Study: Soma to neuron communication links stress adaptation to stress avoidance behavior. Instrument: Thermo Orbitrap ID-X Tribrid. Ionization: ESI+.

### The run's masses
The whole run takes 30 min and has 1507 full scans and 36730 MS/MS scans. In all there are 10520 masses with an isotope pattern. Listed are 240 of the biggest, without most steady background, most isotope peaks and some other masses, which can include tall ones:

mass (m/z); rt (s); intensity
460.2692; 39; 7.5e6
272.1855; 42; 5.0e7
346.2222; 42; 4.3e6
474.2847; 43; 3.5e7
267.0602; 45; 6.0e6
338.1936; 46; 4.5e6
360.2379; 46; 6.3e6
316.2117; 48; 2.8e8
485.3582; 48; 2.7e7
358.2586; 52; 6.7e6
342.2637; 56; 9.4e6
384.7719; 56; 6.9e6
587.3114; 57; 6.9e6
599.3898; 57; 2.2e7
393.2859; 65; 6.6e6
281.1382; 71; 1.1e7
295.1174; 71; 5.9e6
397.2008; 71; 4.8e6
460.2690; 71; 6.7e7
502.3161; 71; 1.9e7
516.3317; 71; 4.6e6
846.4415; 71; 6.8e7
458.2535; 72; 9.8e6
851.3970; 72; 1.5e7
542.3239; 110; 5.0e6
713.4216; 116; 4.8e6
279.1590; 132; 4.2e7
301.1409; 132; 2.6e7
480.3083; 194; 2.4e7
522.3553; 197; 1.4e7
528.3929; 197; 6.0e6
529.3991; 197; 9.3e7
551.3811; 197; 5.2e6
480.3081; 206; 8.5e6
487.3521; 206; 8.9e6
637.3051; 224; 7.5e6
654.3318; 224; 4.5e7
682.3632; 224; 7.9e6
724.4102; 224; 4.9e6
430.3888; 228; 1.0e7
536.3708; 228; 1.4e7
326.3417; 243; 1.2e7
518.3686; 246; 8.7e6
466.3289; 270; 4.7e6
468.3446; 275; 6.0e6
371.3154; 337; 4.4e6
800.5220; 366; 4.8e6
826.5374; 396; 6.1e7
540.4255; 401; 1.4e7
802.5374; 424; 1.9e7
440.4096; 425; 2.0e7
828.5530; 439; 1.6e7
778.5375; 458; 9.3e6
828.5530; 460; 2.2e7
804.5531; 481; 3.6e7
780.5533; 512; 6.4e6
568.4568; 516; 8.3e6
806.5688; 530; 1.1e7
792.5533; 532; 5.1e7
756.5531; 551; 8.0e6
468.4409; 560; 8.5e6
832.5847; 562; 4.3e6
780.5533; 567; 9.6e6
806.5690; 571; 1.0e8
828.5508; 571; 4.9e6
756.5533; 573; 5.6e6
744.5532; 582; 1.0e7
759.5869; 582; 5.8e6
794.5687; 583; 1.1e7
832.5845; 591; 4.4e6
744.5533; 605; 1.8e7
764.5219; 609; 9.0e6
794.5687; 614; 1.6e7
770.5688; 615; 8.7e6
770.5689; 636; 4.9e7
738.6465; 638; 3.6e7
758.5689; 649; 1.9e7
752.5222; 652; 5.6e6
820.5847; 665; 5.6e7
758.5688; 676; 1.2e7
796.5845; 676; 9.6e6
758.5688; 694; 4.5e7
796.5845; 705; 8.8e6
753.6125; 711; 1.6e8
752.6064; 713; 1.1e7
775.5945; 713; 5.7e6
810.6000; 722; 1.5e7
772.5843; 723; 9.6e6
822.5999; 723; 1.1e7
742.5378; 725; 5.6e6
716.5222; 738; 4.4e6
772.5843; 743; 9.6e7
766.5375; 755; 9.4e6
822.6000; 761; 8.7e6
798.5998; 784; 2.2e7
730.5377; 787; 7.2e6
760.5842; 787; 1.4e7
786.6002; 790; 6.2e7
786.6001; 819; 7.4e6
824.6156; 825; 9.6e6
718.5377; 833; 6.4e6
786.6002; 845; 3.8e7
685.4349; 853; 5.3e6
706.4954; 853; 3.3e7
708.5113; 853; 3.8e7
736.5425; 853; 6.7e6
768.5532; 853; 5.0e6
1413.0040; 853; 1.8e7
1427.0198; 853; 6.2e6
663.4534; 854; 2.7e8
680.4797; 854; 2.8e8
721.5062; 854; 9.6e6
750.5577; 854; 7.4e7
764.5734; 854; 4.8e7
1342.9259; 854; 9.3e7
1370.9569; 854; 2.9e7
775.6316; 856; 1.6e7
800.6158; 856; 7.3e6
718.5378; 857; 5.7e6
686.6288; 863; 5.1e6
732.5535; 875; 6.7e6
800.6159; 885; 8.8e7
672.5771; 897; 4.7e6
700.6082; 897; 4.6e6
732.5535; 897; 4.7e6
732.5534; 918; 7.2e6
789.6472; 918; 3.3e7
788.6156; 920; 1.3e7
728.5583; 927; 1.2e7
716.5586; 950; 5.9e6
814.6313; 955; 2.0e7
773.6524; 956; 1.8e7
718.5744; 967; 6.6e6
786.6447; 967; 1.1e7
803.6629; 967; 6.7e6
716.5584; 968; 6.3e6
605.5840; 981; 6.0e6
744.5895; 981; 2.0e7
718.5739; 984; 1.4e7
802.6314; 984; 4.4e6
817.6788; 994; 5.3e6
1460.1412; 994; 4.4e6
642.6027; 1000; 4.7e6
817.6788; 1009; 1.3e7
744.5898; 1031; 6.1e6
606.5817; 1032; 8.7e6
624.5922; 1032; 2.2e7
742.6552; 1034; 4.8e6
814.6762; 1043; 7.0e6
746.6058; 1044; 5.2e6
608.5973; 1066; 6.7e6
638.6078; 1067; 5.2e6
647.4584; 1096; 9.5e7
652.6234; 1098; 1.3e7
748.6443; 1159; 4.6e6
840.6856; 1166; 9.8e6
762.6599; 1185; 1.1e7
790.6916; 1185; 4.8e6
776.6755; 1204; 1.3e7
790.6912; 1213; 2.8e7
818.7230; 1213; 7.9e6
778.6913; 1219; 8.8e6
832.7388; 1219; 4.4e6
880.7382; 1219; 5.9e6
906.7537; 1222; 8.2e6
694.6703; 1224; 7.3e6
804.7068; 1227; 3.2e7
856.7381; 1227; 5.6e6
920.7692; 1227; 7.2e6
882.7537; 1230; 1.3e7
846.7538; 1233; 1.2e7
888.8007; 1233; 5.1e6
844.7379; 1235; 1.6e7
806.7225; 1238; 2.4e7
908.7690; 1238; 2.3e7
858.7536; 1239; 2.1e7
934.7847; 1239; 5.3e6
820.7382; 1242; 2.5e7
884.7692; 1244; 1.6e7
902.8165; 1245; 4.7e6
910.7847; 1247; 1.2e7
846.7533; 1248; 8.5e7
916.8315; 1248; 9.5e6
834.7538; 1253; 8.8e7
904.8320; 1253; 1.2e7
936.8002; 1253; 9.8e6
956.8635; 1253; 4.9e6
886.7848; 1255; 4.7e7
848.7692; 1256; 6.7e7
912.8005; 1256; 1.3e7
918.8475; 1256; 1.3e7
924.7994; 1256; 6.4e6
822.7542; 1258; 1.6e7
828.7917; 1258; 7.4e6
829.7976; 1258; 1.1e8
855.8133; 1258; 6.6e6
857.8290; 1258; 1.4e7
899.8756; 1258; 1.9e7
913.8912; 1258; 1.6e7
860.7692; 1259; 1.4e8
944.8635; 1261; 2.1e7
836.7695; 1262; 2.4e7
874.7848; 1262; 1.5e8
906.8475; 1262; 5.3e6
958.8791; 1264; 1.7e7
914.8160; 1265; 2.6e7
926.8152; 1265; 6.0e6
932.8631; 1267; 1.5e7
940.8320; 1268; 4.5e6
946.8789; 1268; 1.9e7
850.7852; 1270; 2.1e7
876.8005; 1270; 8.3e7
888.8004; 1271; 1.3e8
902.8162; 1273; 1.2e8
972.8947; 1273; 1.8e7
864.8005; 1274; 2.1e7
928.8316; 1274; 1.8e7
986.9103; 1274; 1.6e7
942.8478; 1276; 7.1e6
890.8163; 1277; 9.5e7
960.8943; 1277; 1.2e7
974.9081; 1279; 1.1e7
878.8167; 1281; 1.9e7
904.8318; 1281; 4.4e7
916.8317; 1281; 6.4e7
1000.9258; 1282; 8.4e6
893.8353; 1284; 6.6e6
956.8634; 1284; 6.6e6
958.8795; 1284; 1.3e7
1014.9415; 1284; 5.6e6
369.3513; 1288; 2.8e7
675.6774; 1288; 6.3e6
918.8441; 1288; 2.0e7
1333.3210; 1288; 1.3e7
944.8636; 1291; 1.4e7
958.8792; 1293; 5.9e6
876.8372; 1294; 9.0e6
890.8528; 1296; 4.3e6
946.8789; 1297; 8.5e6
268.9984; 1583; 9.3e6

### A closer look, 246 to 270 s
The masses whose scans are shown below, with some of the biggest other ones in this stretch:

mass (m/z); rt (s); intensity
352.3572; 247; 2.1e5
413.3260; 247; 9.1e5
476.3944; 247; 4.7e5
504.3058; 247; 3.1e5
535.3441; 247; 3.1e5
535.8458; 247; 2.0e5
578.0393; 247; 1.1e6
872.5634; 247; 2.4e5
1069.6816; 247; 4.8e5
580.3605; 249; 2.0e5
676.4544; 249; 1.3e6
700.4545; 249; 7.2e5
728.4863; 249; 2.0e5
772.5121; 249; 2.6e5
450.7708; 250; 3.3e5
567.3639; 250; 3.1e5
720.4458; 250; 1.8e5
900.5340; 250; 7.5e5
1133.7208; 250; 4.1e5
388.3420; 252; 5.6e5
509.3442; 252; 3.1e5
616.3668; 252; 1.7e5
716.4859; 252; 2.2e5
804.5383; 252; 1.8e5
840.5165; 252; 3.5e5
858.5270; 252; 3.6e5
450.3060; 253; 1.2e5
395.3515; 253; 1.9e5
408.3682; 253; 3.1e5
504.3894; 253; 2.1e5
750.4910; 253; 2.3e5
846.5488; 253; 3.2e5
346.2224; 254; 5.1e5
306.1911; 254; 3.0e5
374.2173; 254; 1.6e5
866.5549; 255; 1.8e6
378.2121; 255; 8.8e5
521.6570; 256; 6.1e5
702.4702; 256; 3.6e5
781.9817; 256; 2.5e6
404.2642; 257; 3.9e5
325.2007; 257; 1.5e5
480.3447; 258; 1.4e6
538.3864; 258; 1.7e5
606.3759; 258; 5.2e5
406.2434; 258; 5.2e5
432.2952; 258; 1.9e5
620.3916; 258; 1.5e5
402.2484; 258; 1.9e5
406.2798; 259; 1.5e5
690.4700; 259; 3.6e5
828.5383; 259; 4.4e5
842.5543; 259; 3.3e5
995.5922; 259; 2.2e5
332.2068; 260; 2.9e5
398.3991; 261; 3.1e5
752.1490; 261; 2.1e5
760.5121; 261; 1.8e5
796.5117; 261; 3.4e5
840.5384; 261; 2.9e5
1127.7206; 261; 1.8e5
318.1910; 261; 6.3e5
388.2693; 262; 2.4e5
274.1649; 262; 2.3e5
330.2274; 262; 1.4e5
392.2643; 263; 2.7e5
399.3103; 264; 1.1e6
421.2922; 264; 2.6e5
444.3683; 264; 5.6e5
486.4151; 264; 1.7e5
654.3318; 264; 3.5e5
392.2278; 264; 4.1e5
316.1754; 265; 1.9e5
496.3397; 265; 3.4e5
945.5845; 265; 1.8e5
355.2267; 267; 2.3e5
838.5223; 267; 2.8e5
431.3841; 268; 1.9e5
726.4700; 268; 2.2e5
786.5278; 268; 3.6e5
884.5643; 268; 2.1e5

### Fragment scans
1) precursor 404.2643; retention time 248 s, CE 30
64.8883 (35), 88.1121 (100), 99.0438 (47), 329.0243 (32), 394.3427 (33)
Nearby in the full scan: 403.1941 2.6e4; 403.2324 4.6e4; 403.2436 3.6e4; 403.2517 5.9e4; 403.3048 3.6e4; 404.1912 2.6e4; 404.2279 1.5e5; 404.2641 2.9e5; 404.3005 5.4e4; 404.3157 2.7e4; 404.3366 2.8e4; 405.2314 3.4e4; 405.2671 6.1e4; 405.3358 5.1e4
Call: Tentative composition C20H38NO7+. A better scan would help confirm this.
Annotated peaks:
99.0438: C5H7O2+
88.1121: C5H14N+

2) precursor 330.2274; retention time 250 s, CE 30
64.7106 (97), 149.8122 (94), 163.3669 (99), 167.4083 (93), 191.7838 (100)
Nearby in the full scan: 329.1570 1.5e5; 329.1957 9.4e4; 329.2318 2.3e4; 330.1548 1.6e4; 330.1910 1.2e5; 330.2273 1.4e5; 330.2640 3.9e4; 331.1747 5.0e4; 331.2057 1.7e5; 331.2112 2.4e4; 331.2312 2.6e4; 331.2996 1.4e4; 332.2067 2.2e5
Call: Tentative composition C17H32NO5+. A better scan would help confirm this. Much of the strong signal is not assigned to this ion. The spectrum may be mixed.

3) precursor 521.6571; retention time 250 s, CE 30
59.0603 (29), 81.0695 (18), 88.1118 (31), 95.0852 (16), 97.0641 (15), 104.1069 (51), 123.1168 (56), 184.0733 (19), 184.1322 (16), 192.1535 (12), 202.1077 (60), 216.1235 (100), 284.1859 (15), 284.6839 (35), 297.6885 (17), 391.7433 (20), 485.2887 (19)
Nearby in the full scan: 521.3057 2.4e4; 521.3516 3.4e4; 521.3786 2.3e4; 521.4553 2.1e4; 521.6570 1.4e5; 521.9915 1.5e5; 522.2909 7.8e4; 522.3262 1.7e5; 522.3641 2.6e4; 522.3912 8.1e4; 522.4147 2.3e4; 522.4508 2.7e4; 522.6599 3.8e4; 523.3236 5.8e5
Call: Small ions: 123.1168 C9H15+, 104.1069 C5H14NO+, 95.0852 C7H11+, 88.1118 C5H14N+, 81.0695 C6H9+, 59.0603 C2H7N2+. Formula: undetermined. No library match. The spectrum may be mixed.

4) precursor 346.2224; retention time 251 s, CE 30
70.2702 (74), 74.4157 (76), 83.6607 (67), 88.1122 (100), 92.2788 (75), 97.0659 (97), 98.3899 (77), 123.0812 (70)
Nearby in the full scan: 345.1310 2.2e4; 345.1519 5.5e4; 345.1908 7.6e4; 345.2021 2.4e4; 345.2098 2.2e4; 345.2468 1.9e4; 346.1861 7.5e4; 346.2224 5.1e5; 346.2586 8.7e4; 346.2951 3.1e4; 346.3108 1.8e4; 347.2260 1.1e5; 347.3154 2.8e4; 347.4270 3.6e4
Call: Tentative composition C17H32NO6+. A better scan would help confirm this. Much of the strong signal is not assigned to this ion.

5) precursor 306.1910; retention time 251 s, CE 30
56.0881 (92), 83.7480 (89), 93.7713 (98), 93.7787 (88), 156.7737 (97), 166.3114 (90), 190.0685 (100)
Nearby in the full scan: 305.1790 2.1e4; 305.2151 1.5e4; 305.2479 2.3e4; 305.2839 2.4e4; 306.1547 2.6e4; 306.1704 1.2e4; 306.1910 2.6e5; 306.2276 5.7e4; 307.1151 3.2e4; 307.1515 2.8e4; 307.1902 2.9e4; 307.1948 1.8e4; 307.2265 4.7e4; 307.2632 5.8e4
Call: Tentative composition C14H28NO6+. A better scan would help confirm this. Much of the strong signal is not assigned to this ion.

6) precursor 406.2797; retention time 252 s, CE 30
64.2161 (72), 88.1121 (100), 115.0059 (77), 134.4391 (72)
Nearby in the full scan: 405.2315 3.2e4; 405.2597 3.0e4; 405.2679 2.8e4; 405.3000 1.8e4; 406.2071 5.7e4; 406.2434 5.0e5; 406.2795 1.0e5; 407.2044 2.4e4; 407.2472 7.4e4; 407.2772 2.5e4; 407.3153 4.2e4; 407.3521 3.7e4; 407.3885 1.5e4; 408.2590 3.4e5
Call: Tentative composition C20H40NO7+. A better scan would help confirm this. Much of the strong signal is not assigned to this ion. The spectrum may be mixed.

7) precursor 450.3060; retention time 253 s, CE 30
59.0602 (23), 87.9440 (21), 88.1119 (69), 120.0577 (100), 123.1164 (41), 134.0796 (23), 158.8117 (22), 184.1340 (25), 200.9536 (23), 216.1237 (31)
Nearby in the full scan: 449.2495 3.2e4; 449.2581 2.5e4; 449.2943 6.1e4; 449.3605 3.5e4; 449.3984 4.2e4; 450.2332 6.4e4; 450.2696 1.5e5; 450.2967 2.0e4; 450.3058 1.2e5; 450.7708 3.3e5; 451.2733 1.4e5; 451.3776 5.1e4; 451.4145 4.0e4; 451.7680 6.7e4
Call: Small ions: 123.1164 C9H15+, 88.1119 C5H14N+, 59.0602 C2H7N2+. Formula: undetermined. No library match. The spectrum may be mixed.

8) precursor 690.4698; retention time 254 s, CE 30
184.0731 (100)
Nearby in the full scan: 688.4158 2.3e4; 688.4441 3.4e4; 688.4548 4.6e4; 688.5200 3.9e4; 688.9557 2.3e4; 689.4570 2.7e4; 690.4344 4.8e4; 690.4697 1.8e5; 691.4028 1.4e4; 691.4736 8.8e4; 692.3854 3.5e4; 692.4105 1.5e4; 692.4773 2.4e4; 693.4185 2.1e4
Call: Tentatively the lipid PS 30:0 (C36H70NO10P, [M+H-H2O]+).
Annotated peaks:
184.0731: C5H15NO4P+

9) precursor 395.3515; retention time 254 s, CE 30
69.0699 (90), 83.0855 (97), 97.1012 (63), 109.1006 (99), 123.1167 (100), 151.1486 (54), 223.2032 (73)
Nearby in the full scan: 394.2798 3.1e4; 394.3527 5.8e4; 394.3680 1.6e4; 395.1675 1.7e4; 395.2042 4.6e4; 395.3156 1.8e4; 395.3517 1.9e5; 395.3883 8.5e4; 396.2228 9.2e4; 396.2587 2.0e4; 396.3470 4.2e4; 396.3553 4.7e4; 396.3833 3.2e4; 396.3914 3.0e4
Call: Tentative composition C25H47O3+.
Annotated peaks:
151.1486: C11H19+
123.1167: C9H15+
109.1006: C8H13+
97.1012: C7H13+
83.0855: C6H11+
69.0699: C5H9+

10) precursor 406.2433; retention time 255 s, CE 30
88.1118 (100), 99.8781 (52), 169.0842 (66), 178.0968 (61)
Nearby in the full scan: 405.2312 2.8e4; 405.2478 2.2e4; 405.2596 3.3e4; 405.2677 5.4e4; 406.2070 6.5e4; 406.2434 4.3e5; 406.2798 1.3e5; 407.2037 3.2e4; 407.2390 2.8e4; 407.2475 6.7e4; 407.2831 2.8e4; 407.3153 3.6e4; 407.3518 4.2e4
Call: Tentative composition C19H36NO8+. A better scan would help confirm this. Much of the strong signal is not assigned to this ion.

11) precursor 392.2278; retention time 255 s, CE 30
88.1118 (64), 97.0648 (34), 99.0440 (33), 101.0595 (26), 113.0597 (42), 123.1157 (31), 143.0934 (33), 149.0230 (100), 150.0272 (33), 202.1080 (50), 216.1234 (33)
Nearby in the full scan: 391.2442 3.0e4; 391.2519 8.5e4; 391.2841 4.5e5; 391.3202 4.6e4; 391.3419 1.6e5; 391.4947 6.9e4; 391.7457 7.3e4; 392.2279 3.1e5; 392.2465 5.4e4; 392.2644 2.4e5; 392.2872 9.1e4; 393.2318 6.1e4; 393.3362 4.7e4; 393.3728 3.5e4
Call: Tentative composition C18H34NO8+. This spectrum alone may not be enough to confirm it. The spectrum may be mixed.
Annotated peaks:
216.1234: C10H18NO4+
202.1080: C9H16NO4+
149.0230: C8H5O3+
123.1157: C9H15+
113.0597: C6H9O2+
101.0595: C5H9O2+
99.0440: C5H7O2+
97.0648: C6H9O+

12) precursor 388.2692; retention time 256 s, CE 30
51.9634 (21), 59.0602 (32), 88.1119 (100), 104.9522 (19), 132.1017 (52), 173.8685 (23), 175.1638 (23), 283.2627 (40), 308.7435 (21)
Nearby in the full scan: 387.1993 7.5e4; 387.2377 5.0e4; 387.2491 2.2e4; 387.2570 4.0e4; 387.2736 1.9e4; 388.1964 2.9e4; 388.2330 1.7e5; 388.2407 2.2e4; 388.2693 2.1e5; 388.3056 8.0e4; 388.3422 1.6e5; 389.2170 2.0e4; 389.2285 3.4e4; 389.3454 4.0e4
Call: Tentative composition C20H38NO6+. Another ion of the same compound would help confirm this. The spectrum may be mixed.
Annotated peaks:
283.2627: C18H35O2+
132.1017: C6H14NO2+
88.1119: C5H14N+

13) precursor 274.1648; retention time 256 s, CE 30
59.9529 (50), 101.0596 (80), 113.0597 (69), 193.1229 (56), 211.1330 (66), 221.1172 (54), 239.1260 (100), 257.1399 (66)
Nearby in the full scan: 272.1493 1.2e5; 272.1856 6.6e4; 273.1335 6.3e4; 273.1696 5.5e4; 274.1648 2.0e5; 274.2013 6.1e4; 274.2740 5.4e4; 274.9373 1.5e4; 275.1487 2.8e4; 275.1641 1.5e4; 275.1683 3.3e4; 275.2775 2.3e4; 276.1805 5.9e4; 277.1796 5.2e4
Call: Ion C13H24NO5+, likely [M+NH4]+ of C13H20O5; structure open.
Annotated peaks:
221.1172: C13H17O3+ (2 H2O + NH3 lost)
211.1330: C12H19O3+ (CH5NO2 lost)
193.1229: C12H17O2+
113.0597: C6H9O2+
101.0596: C5H9O2+

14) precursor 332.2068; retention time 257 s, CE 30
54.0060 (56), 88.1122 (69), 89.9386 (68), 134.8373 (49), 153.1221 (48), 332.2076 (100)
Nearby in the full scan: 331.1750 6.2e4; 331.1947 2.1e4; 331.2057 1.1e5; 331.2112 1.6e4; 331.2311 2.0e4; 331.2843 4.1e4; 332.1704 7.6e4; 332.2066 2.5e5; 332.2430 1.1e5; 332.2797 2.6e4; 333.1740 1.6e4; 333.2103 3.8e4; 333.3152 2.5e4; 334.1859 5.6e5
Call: Tentative composition C16H30NO6+. A better scan would help confirm this. Much of the strong signal is not assigned to this ion.

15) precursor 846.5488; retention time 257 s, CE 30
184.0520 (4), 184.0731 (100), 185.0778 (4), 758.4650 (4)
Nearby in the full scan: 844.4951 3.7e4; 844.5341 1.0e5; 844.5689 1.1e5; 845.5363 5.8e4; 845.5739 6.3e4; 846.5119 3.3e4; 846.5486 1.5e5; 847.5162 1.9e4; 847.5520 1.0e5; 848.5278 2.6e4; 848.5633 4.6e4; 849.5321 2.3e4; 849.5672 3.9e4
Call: Tentative composition C44H81NO12P+.
Annotated peaks:
184.0731: C5H15NO4P+

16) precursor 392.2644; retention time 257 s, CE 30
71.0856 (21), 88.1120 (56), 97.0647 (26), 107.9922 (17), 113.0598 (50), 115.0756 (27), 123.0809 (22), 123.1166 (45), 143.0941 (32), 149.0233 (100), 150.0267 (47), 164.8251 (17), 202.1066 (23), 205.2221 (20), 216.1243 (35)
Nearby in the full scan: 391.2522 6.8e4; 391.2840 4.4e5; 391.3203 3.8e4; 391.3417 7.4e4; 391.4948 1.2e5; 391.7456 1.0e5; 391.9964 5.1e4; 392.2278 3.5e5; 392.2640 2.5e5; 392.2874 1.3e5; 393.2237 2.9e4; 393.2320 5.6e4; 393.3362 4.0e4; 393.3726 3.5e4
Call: Tentative composition C19H38NO7+. Another ion of the same compound would help confirm this. The spectrum may be mixed.
Annotated peaks:
202.1066: C9H16NO4+
149.0233: C8H5O3+
123.1166: C9H15+
123.0809: C8H11O+
115.0756: C6H11O2+
113.0598: C6H9O2+
107.9922: CH2NO5+
97.0647: C6H9O+
88.1120: C5H14N+
71.0856: C5H11+

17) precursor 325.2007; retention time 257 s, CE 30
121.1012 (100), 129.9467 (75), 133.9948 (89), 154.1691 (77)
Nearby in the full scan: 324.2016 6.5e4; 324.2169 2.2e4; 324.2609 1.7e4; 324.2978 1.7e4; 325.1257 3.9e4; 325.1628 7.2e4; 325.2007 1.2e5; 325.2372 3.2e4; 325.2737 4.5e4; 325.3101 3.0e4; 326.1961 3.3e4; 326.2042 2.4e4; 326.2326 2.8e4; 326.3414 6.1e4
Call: Tentative composition C18H29O5+. Possibly formed in the source. Much of the strong signal is not assigned to this ion. The spectrum may be mixed.

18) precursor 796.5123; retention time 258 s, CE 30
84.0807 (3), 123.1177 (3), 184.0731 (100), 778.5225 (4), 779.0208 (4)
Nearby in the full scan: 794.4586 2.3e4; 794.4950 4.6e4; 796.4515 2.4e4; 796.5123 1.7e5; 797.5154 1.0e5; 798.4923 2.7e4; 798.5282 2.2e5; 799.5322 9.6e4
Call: Ion formula C43H75NO10P+; adduct and structure open. Class: Glycerophospholipids.
Annotated peaks:
184.0731: C5H15NO4P+
Structure candidates for C43H75NO10P [M]+, most likely first:
CCCc1cc(C)c(CCCCCCCCC(=O)OCC(COP(=O)(O)OCC[N+](C)(C)C)OC(=O)CCCCCCCCc2oc(CCC)c(C)c2C)o1 (in silico) 6%
CCCc1cc(C)c(CCCCCCCCC(=O)OC(COC(=O)CCCCCCCCc2oc(CCC)c(C)c2C)COP(=O)(O)OCC[N+](C)(C)C)o1 (in silico) 5%
something else 89%

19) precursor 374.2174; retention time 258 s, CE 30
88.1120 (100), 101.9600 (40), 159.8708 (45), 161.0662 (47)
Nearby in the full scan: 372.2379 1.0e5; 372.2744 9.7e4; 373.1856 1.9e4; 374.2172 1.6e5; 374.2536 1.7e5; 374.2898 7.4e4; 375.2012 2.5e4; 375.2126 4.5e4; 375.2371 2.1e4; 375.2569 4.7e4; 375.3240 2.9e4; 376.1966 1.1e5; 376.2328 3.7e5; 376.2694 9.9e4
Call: Tentative composition C18H32NO7+. A better scan would help confirm this. The spectrum may be mixed.

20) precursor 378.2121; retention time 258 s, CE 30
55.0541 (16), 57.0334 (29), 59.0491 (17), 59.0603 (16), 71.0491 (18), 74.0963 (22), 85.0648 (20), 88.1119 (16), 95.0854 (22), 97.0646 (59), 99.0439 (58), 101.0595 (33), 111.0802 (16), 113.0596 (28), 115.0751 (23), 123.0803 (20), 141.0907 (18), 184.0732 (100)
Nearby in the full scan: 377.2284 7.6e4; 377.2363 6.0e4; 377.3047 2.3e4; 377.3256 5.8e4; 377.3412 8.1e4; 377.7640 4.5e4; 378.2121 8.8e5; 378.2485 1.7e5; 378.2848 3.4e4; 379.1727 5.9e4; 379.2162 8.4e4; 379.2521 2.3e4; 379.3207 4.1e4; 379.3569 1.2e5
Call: Small ions: 141.0907 C8H13O2+, 123.0803 C8H11O+, 115.0751 C6H11O2+, 113.0596 C6H9O2+, 111.0802 C7H11O+, 101.0595 C5H9O2+, 99.0439 C5H7O2+, 97.0646 C6H9O+, 95.0854 C7H11+, 88.1119 C5H14N+, 85.0648 C5H9O+, 74.0963 C4H12N+, 71.0491 C4H7O+, 59.0603 C2H7N2+, 59.0491 C3H7O+, 57.0334 C3H5O+, 55.0541 C4H7+. Formula: undetermined. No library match.

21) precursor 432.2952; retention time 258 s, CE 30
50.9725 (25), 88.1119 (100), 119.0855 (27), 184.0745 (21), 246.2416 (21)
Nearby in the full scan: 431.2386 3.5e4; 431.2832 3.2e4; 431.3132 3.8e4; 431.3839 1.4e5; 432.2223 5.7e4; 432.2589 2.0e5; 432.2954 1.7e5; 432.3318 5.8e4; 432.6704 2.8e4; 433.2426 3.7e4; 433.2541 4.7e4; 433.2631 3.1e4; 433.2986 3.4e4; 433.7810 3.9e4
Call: Tentative composition C22H42NO7+. A better scan would help confirm this. The spectrum may be mixed.
Annotated peaks:
246.2416: C14H32NO2+
119.0855: C9H11+
88.1119: C5H14N+

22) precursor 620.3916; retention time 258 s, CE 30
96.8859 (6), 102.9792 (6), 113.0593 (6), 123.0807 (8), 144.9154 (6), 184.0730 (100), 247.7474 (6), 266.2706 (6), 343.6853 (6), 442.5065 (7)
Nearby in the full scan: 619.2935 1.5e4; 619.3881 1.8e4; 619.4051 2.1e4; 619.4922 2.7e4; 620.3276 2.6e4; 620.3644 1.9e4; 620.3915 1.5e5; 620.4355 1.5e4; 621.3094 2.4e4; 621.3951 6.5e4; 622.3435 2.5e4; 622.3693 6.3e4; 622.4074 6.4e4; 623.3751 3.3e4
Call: Tentative composition C31H59NO9P+.
Annotated peaks:
184.0730: C5H15NO4P+
123.0807: C8H11O+
113.0593: C6H9O2+

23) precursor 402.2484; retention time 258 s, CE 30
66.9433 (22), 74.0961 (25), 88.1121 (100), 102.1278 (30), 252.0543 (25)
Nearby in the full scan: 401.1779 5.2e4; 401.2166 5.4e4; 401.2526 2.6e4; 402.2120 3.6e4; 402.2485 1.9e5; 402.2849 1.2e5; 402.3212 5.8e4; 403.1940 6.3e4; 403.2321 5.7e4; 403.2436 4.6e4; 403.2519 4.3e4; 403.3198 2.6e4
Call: Tentative composition C20H36NO7+. The spectrum may be mixed.
Annotated peaks:
102.1278: C6H16N+
88.1121: C5H14N+
74.0961: C4H12N+

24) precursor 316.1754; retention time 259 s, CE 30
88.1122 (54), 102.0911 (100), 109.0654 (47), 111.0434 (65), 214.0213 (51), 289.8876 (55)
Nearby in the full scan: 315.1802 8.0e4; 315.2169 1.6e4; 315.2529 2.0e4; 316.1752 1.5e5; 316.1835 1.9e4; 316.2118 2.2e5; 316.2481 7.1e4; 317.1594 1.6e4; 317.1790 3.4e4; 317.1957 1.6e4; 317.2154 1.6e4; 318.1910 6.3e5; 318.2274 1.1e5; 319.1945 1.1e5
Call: Tentative composition C15H26NO6+. The spectrum may be mixed.
Annotated peaks:
111.0434: C6H7O2+
109.0654: C7H9O+
102.0911: C5H12NO+
88.1122: C5H14N+

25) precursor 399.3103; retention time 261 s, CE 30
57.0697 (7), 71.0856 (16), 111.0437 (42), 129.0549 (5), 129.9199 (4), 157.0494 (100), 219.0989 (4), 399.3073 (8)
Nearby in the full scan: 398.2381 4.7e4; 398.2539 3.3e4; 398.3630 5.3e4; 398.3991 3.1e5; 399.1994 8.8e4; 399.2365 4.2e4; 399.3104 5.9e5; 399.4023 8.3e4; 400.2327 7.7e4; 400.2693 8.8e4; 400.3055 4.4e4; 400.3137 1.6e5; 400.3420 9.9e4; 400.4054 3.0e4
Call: Ion C23H43O5+, likely [M+H]+ of C23H42O5; structure open. Class: Fatty Acyls.
Annotated peaks:
399.3073: C23H43O5+ precursor
157.0494: C7H9O4+
129.0549: C6H9O3+
111.0437: C6H7O2+
71.0856: C5H11+
57.0697: C4H9+

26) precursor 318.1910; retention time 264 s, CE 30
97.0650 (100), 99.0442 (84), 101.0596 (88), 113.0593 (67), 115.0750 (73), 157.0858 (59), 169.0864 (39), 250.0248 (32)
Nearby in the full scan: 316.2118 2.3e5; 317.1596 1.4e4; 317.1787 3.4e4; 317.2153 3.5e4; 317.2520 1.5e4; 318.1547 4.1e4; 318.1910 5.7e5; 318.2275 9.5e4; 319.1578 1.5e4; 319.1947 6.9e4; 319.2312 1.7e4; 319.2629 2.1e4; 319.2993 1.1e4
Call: Tentative composition C15H28NO6+.
Annotated peaks:
169.0864: C9H13O3+
157.0858: C8H13O3+
115.0750: C6H11O2+
113.0593: C6H9O2+
101.0596: C5H9O2+
99.0442: C5H7O2+
97.0650: C6H9O+

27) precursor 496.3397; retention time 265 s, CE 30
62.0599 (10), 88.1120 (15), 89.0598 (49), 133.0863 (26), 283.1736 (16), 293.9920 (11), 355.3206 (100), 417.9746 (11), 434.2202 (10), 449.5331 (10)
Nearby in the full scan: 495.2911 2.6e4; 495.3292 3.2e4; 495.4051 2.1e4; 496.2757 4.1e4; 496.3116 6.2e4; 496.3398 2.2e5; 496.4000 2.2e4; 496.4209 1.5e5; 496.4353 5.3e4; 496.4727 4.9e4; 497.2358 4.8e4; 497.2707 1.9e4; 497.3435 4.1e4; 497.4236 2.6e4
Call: Ion formula C24H51NO7P+; adduct and structure open. Class: Glycerophospholipids.
Annotated peaks:
355.3206: C22H43O3+
88.1120: C5H14N+
62.0599: C2H8NO+

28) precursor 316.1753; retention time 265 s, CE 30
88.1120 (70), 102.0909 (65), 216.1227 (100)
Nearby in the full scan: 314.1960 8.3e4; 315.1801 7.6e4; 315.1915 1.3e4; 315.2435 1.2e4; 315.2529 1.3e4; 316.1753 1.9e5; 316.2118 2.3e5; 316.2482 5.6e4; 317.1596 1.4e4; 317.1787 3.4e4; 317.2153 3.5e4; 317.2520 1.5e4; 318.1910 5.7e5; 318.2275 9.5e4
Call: Ion formula C15H26NO6+; adduct and structure open.
Annotated peaks:
216.1227: C10H18NO4+
102.0909: C5H12NO+
88.1120: C5H14N+

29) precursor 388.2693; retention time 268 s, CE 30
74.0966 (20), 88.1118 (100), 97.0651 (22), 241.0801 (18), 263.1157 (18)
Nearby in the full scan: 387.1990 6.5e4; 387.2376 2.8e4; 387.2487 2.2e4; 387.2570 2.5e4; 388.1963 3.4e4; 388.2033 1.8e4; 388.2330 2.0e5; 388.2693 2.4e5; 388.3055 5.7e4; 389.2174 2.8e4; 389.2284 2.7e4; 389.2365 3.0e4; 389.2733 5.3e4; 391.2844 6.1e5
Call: Ion formula C20H38NO6+; adduct and structure open.
Annotated peaks:
97.0651: C6H9O+
88.1118: C5H14N+
74.0966: C4H12N+

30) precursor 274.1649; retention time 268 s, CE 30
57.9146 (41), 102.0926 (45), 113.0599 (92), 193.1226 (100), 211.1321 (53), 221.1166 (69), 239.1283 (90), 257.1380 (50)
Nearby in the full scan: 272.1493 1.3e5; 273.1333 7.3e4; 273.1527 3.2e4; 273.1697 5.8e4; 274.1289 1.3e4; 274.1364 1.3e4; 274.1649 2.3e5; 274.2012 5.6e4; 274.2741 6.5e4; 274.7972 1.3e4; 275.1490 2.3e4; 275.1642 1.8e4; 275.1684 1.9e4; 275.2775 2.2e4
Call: Ion C13H24NO5+, likely [M+NH4]+ of C13H20O5; structure open.
Annotated peaks:
257.1380: C13H21O5+ (NH3 lost)
239.1283: C13H19O4+ (H2O + NH3 lost)
221.1166: C13H17O3+ (2 H2O + NH3 lost)
211.1321: C12H19O3+ (CH5NO2 lost)
193.1226: C12H17O2+
113.0599: C6H9O2+

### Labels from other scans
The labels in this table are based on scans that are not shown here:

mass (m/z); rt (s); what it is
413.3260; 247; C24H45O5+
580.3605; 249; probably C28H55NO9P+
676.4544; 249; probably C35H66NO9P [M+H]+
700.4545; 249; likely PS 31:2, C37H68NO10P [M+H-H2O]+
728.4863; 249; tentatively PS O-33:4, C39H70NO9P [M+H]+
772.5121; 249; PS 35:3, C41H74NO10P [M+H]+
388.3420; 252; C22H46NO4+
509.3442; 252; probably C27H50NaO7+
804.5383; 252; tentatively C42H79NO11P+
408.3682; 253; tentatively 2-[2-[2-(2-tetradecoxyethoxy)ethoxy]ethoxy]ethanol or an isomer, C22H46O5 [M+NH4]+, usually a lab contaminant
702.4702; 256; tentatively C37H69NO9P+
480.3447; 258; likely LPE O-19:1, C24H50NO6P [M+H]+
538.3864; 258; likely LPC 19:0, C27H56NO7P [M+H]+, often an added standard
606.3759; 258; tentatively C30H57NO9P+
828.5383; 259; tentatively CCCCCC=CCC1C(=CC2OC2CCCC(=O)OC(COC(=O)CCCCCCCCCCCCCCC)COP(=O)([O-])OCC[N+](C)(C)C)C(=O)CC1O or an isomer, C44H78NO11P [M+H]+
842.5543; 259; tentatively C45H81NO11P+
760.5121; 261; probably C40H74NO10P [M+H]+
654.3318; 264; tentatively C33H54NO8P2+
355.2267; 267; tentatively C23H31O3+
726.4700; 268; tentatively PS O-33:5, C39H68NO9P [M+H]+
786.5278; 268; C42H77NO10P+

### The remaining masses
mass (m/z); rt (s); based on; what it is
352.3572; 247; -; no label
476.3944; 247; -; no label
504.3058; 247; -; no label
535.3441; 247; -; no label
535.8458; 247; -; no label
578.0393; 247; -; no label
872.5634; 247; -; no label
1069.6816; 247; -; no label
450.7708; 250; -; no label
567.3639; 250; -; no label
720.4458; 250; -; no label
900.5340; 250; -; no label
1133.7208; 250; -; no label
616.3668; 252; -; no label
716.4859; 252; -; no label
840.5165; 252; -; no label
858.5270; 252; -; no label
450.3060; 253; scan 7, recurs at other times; no label (perhaps background, or a peak's tail)
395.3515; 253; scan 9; tentatively C25H47O3+
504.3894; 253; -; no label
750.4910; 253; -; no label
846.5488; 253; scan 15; tentatively C44H81NO12P+
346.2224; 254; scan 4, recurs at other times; tentatively C17H32NO6+ (the spectrum may be mixed) (perhaps background, or a peak's tail)
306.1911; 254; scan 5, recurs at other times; tentatively C14H28NO6+ (the spectrum may be mixed) (perhaps background, or a peak's tail)
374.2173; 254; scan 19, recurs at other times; tentatively C18H32NO7+ (the spectrum may be mixed) (perhaps background, or a peak's tail)
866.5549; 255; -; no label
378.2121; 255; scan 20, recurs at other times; no label (perhaps background, or a peak's tail)
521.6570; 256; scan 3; no label
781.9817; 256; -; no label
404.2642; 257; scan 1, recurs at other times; tentatively C20H38NO7+ (perhaps background, or a peak's tail)
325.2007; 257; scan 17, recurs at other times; tentatively C18H29O5+ (the spectrum may be mixed) (perhaps background, or a peak's tail)
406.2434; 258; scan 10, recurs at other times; tentatively C19H36NO8+ (the spectrum may be mixed) (perhaps background, or a peak's tail)
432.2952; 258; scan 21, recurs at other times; tentatively C22H42NO7+ (the spectrum may be mixed) (perhaps background, or a peak's tail)
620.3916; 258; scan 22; tentatively C31H59NO9P+
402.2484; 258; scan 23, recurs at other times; tentatively C20H36NO7+ (the spectrum may be mixed) (perhaps background, or a peak's tail)
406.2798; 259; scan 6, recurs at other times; tentatively C20H40NO7+ (the spectrum may be mixed) (perhaps background, or a peak's tail)
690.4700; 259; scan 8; tentatively PS 30:0, C36H70NO10P [M+H-H2O]+
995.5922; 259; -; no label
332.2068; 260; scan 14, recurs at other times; tentatively C16H30NO6+ (the spectrum may be mixed) (perhaps background, or a peak's tail)
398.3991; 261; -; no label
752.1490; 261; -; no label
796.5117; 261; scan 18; C43H75NO10P+
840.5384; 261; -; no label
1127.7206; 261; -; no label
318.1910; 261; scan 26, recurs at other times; tentatively C15H28NO6+ (perhaps background, or a peak's tail)
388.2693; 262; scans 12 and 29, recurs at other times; tentatively C20H38NO6+ (the spectrum may be mixed) (perhaps background, or a peak's tail)
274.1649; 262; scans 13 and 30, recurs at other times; probably C13H20O5 [M+NH4]+ (perhaps background, or a peak's tail)
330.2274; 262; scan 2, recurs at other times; tentatively C17H32NO5+ (the spectrum may be mixed) (perhaps background, or a peak's tail)
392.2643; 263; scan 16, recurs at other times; tentatively C19H38NO7+ (the spectrum may be mixed) (perhaps background, or a peak's tail)
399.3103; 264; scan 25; probably C23H42O5 [M+H]+
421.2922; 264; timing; probably [M+Na]+ of the molecule that gives 399.3103 (C23H42O5)
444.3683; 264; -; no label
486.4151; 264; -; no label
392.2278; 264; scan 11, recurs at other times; tentatively C18H34NO8+ (the spectrum may be mixed) (perhaps background, or a peak's tail)
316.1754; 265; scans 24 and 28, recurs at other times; tentatively C15H26NO6+ (the spectrum may be mixed) (perhaps background, or a peak's tail)
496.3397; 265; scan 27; C24H51NO7P+
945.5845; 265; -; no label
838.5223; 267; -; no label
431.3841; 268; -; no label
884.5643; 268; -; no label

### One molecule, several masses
- At 264 s, 2 masses probably come from one molecule, C23H42O5: 399.3103 [M+H]+ and 421.2922 [M+Na]+.